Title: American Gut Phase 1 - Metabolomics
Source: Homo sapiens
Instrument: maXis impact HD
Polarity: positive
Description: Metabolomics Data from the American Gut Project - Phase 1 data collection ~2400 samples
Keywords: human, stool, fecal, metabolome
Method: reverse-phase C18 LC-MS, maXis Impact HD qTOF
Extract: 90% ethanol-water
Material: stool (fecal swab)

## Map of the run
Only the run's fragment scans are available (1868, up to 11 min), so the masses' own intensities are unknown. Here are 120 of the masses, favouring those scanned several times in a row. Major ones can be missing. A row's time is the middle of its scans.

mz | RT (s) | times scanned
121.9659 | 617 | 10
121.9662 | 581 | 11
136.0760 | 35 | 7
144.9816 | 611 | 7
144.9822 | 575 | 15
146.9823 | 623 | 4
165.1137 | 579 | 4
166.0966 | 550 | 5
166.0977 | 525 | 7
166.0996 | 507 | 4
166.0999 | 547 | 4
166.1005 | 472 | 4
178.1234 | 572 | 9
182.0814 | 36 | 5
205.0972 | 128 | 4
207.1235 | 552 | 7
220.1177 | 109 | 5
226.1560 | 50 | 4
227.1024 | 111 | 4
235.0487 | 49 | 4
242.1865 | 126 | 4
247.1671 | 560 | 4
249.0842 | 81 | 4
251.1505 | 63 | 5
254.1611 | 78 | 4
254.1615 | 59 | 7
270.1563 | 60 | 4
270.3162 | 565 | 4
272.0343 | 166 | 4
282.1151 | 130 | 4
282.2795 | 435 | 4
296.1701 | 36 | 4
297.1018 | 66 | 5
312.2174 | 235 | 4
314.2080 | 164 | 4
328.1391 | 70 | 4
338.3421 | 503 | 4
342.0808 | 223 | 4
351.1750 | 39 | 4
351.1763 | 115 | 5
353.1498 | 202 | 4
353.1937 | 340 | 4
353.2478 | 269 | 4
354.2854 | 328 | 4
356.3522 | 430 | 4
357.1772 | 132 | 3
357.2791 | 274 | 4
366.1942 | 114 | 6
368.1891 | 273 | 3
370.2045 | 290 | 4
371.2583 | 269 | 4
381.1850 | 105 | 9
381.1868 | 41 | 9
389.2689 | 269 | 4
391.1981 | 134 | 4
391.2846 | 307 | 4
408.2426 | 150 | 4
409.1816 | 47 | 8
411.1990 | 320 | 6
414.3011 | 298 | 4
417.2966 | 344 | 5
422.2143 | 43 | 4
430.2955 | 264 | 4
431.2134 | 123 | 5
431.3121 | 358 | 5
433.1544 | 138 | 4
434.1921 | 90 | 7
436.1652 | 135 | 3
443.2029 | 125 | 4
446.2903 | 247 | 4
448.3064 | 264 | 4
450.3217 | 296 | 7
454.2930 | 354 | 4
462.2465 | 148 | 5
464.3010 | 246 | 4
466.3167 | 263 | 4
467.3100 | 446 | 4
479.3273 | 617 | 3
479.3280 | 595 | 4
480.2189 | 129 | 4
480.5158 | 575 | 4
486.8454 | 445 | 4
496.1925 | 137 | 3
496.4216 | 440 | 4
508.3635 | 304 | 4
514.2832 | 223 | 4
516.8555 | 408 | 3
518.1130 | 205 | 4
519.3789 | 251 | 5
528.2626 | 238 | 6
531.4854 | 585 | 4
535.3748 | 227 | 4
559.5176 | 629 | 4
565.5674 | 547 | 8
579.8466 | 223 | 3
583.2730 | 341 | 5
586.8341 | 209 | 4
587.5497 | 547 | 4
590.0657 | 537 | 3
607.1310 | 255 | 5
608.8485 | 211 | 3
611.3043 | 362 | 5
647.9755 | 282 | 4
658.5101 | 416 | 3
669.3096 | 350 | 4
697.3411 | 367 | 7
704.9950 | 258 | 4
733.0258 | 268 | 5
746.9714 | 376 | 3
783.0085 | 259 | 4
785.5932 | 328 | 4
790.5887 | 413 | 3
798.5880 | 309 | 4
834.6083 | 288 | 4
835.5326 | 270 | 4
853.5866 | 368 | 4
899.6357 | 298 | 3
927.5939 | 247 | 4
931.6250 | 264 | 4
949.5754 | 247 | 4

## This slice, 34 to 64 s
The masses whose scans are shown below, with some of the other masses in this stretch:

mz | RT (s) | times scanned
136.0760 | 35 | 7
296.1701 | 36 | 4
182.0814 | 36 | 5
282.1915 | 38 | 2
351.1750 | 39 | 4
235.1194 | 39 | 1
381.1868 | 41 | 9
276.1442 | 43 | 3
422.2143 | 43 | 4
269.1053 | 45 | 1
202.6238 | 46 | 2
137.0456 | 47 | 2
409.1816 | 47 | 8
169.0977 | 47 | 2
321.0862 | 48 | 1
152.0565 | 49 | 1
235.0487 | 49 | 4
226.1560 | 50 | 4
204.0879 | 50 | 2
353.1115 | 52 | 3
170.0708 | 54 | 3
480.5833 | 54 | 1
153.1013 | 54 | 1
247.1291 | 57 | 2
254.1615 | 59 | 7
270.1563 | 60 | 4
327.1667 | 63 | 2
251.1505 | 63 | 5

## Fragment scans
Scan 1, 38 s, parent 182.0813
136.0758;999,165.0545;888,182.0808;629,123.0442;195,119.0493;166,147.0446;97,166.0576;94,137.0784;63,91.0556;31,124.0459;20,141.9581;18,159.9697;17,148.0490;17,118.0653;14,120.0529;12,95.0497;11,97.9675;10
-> Putatively Tyrosine (C9H11NO3, [M+H]+): NC(Cc1ccc(O)cc1)C(=O)O. (Organic acids and derivatives / Carboxylic acids and derivatives).
Annotated peaks:
182.0808 precursor
165.0545 C9H9O3+ (NH3 lost)
147.0446 C9H7O2+ (H2O + NH3 lost)
136.0758 C8H10NO+ (CH2O2 lost)
123.0442 C7H7O2+ (C2H5NO lost)
119.0493 C8H7O+ (CH5NO2 lost)

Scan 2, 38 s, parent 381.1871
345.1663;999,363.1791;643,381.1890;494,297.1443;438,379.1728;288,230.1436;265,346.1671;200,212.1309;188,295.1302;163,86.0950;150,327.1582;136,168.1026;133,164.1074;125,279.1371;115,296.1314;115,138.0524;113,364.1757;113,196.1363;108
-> Likely formula C15H28N2O9 ([M+H]+, ion C15H29N2O9+). Likely class: Carboxylic acids and derivatives.
Annotated peaks:
381.1890 precursor
345.1663 C15H25N2O7+ (2 H2O lost)
297.1443 C14H21N2O5+
295.1302 C14H19N2O5+
212.1309 C14H16N2+•
168.1026 C9H14NO2+
164.1074 C10H14NO+

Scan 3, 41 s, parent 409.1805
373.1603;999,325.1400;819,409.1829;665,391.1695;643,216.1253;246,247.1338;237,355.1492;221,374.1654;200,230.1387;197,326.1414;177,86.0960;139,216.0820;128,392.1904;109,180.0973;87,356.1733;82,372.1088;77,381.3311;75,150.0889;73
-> Neutral losses: 2 H2O to 373.1603, 3 H2O to 355.1492. Formula: undetermined. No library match.

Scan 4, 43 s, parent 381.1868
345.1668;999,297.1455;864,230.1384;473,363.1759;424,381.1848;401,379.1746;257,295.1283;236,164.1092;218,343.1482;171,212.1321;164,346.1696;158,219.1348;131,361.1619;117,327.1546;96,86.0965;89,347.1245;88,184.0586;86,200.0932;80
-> Likely formula C15H28N2O9 ([M+H]+, ion C15H29N2O9+). Likely class: Carboxylic acids and derivatives.
Annotated peaks:
381.1848 precursor
363.1759 C15H27N2O8+ (H2O lost)
345.1668 C15H25N2O7+ (2 H2O lost)
327.1546 C15H23N2O6+ (3 H2O lost)
297.1455 C14H21N2O5+
230.1384 C11H20NO4+
219.1348 C9H19N2O4+
212.1321 C14H16N2+•
86.0965 C5H12N+

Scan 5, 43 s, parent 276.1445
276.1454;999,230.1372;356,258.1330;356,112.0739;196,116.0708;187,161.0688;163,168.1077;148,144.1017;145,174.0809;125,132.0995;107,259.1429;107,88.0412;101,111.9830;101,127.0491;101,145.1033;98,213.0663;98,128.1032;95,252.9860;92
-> The ion is C12H22NO6+. This scan alone may not settle the call.

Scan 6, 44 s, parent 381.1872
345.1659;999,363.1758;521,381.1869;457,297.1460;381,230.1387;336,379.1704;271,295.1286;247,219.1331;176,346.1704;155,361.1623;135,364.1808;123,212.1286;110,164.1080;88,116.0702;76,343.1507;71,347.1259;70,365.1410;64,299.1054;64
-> Likely formula C15H28N2O9 ([M+H]+, ion C15H29N2O9+). Likely class: Carboxylic acids and derivatives.
Annotated peaks:
381.1869 precursor
363.1758 C15H27N2O8+ (H2O lost)
345.1659 C15H25N2O7+ (2 H2O lost)
297.1460 C14H21N2O5+
295.1286 C14H19N2O5+
230.1387 C11H20NO4+
212.1286 C11H18NO3+
164.1080 C10H14NO+
116.0702 C5H10NO2+

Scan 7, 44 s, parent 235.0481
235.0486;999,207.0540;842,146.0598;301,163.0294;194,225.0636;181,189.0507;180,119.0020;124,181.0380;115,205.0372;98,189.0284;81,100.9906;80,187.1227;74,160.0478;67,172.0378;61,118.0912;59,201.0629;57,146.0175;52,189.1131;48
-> Likely metal adduct ion. This scan alone may not settle the call.

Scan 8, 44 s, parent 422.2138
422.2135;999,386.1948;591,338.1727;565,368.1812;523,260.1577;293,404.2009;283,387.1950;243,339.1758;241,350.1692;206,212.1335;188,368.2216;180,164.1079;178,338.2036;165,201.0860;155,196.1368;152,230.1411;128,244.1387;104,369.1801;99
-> Best ion formula, uncertain: C17H32N3O9+. Another ion of the same compound would help confirm this.

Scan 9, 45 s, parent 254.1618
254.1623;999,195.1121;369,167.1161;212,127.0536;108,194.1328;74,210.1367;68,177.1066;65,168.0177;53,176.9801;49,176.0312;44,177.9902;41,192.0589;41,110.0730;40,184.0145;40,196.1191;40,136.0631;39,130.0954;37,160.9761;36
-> Likely formula C11H19N5O2 ([M+H]+, ion C11H20N5O2+). This scan alone may not settle the call.
Structure candidates for C11H19N5O2 [M+H]+, most likely first:
Verpacamide A, NC(N)=NCCCC1NC(=O)C2CCCN2C1=O: 36%
something else: 64%
Annotated peaks:
254.1623 precursor
196.1191 C8H14N5O+ (C3H6O lost)
195.1121 C8H13N5O+•
167.1161 C7H13N5+•
136.0631 C7H8N2O+•

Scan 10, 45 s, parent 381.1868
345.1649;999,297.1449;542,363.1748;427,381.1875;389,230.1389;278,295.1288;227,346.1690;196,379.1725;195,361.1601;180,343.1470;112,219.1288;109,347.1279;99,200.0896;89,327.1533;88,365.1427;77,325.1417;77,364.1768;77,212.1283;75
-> Likely formula C15H28N2O9 ([M+H]+, ion C15H29N2O9+).

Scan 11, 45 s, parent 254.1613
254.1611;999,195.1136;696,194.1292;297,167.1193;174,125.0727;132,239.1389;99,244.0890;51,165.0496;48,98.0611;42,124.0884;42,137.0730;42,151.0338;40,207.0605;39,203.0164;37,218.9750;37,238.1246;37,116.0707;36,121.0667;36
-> [M+H]+ of C11H19N5O2; a weak lead is Verpacamide A, NC(N)=NCCCC1NC(=O)C2CCCN2C1=O or something close to it. Likely class: Carboxylic acids and derivatives. This scan alone may not settle the call.
Annotated peaks:
254.1611 precursor
239.1389 C10H17N5O2+•
195.1136 C10H15N2O2+ (CH5N3 lost)
194.1292 C10H16N3O+ (CH4N2O lost)
116.0707 C5H10NO2+
98.0611 C5H8NO+

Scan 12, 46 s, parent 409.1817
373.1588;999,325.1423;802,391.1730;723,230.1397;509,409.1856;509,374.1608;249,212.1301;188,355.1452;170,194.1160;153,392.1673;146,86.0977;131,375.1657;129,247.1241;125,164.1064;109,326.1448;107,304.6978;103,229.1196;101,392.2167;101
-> Neutral losses: H2O to 391.1730, C6H12O6 to 229.1196. Formula: undetermined. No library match.

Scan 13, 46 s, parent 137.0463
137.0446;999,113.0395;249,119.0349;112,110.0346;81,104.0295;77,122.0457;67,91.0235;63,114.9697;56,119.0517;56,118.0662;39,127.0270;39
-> Best ion formula, uncertain: C5H5N4O+. This scan alone may not settle the call.

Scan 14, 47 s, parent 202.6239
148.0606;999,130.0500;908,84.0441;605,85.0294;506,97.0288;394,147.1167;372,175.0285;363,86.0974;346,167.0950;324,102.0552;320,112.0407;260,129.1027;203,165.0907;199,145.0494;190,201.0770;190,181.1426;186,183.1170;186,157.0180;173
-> Formula: undetermined. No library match.

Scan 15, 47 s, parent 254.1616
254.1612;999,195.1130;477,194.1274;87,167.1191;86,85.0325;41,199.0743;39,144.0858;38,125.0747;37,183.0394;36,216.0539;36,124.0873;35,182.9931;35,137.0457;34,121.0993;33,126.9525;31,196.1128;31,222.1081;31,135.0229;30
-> Best ion formula, uncertain: C11H20N5O2+. This scan alone may not settle the call.
Structure candidates for C11H19N5O2 [M+H]+, most likely first:
Verpacamide A, NC(N)=NCCCC1NC(=O)C2CCCN2C1=O: 32%
something else: 68%
Annotated peaks:
254.1612 precursor
195.1130 C10H15N2O2+ (CH5N3 lost)
167.1191 C9H15N2O+ (C2H5N3O lost)
137.0457 C5H5N4O+
124.0873 C6H10N3+

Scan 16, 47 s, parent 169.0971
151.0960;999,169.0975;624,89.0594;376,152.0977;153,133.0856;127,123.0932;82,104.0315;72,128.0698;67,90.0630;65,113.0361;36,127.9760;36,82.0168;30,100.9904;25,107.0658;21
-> The ion is C8H13N2O2+. This scan alone may not settle the call. Some main peaks are unassigned, so the spectrum may be mixed.

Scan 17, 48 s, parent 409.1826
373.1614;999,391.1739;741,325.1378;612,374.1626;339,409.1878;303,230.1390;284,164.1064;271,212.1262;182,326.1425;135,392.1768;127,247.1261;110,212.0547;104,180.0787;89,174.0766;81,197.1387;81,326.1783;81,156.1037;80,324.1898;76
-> Neutral losses: H2O to 391.1739, 2 H2O to 373.1614. By mass alone: 174.0766 C7H12NO4+. Formula: undetermined. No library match.

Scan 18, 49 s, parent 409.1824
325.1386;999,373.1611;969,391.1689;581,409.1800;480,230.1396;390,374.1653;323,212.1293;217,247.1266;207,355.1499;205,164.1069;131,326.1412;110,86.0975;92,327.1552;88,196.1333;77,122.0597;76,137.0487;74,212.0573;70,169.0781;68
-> Neutral losses: 2 H2O to 373.1611. By mass alone: 164.1069 C10H14NO+. Formula: undetermined. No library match.

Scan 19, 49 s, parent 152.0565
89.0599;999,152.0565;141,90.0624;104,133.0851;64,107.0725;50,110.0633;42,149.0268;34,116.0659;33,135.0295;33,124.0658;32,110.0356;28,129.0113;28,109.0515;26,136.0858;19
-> The ion is C5H6N5O+. This scan alone may not settle the call. Some main peaks are unassigned, so the spectrum may be mixed.

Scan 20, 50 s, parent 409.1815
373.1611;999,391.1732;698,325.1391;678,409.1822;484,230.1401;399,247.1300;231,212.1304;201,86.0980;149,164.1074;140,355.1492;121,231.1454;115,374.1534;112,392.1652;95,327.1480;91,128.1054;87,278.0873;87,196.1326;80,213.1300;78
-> Neutral losses: 2 H2O to 373.1611, C6H10O5 to 247.1300. By mass alone: 164.1074 C10H14NO+. Formula: undetermined. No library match.

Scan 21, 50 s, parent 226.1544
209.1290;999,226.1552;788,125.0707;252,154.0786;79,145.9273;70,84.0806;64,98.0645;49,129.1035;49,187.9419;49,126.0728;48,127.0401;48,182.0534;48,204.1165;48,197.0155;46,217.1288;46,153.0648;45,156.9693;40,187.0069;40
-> Likely formula C11H19N3O2 ([M+H]+, ion C11H20N3O2+). This scan alone may not settle the call.
Annotated peaks:
226.1552 precursor
209.1290 C11H17N2O2+ (NH3 lost)
125.0707 C6H9N2O+
84.0806 C5H10N+

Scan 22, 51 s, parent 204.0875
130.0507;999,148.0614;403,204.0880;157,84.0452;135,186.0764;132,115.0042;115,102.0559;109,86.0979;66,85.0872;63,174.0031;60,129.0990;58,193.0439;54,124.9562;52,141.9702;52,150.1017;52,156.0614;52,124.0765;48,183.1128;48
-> Best ion formula, uncertain: C8H14NO5+. This scan alone may not settle the call.
Annotated peaks:
204.0880 precursor
186.0764 C8H12NO4+ (H2O lost)
148.0614 C5H10NO4+ (C3H4O lost)
130.0507 C5H8NO3+ (C3H6O2 lost)
124.0765 C7H10NO+ (CH4O4 lost)
102.0559 C4H8NO2+
84.0452 C4H6NO+

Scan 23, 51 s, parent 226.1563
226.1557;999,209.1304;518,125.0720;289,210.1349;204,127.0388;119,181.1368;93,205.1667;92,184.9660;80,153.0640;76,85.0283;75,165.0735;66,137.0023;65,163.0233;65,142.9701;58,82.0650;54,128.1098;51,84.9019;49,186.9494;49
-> Neutral losses: NH3 to 209.1304. By mass alone: 85.0283 C4H5O2+, 82.0650 C5H8N+. Formula: undetermined. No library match.

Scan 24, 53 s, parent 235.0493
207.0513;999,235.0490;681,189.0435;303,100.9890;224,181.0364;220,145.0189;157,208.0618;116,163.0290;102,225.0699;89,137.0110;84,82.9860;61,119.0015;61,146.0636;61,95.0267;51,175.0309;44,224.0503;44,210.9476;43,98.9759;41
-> Likely metal adduct ion.

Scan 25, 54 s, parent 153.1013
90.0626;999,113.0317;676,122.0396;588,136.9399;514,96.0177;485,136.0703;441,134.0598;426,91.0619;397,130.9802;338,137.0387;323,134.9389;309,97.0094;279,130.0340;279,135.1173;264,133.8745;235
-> Formula: undetermined. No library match.

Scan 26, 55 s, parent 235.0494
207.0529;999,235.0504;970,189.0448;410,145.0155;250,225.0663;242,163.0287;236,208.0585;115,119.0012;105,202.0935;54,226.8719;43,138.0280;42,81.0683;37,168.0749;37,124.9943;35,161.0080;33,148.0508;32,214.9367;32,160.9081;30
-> Likely metal adduct ion.

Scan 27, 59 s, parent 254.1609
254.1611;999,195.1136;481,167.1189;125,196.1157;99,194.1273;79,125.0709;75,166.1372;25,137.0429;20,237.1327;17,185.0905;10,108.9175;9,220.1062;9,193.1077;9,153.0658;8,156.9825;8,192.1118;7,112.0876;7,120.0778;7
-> [M+H]+ of C11H19N5O2; a weak lead is Verpacamide A, NC(N)=NCCCC1NC(=O)C2CCCN2C1=O or something close to it. Likely class: Carboxylic acids and derivatives.
Annotated peaks:
254.1611 precursor
195.1136 C10H15N2O2+ (CH5N3 lost)
167.1189 C9H15N2O+ (C2H5N3O lost)
125.0709 C6H9N2O+

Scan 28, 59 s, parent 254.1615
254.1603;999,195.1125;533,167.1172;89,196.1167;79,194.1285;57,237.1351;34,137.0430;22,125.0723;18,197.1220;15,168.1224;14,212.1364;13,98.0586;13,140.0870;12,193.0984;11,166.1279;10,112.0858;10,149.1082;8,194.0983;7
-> [M+H]+ of C11H19N5O2; a weak lead is Verpacamide A, NC(N)=NCCCC1NC(=O)C2CCCN2C1=O or something close to it. Likely class: Carboxylic acids and derivatives.
Annotated peaks:
254.1603 precursor
237.1351 C11H17N4O2+ (NH3 lost)
195.1125 C10H15N2O2+ (CH5N3 lost)
194.1285 C10H16N3O+ (CH4N2O lost)

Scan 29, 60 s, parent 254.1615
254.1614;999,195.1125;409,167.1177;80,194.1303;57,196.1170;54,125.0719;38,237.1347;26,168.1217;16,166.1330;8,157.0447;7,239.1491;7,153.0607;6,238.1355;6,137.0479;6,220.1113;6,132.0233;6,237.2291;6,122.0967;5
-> [M+H]+ of C11H19N5O2; a weak lead is Verpacamide A, NC(N)=NCCCC1NC(=O)C2CCCN2C1=O or something close to it. Likely class: Carboxylic acids and derivatives.
Annotated peaks:
254.1614 precursor
237.1347 C11H17N4O2+ (NH3 lost)
195.1125 C10H15N2O2+ (CH5N3 lost)
167.1177 C9H15N2O+ (C2H5N3O lost)
125.0719 C6H9N2O+

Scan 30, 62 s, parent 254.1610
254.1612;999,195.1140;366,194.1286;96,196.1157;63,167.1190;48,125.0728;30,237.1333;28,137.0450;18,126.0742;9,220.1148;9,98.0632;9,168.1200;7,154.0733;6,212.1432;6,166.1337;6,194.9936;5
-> [M+H]+ of C11H19N5O2; a weak lead is Verpacamide A, NC(N)=NCCCC1NC(=O)C2CCCN2C1=O or something close to it. Likely class: Carboxylic acids and derivatives.
Annotated peaks:
254.1612 precursor
195.1140 C10H15N2O2+ (CH5N3 lost)
194.1286 C10H16N3O+ (CH4N2O lost)
167.1190 C9H15N2O+ (C2H5N3O lost)
137.0450 C5H5N4O+

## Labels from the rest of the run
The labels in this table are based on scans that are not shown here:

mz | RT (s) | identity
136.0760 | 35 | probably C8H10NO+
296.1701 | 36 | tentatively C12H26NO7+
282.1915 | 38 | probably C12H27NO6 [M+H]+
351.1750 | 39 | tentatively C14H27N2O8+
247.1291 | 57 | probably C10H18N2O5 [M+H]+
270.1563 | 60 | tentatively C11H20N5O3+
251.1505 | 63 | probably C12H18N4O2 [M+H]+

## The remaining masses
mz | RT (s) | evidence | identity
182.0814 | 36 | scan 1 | putatively Tyrosine, C9H11NO3 [M+H]+
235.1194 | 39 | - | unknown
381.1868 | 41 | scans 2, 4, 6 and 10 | probably C15H28N2O9 [M+H]+
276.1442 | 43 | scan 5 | probably C12H22NO6+
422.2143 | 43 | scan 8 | tentatively C17H32N3O9+
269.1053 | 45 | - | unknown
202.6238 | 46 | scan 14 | unknown
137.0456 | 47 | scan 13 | tentatively C5H5N4O+
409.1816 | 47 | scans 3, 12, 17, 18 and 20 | unknown
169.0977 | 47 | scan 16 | probably C8H13N2O2+ (the spectrum may be mixed)
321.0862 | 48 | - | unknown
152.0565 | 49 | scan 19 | probably C5H6N5O+ (the spectrum may be mixed)
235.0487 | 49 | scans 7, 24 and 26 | probably a metal adduct ion
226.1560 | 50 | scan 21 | probably C11H19N3O2 [M+H]+
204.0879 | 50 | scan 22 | tentatively C8H14NO5+
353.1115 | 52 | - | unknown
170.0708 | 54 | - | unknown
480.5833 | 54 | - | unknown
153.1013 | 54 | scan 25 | unknown
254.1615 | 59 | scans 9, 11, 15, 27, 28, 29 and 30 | tentatively Verpacamide A or an isomer, C11H19N5O2 [M+H]+
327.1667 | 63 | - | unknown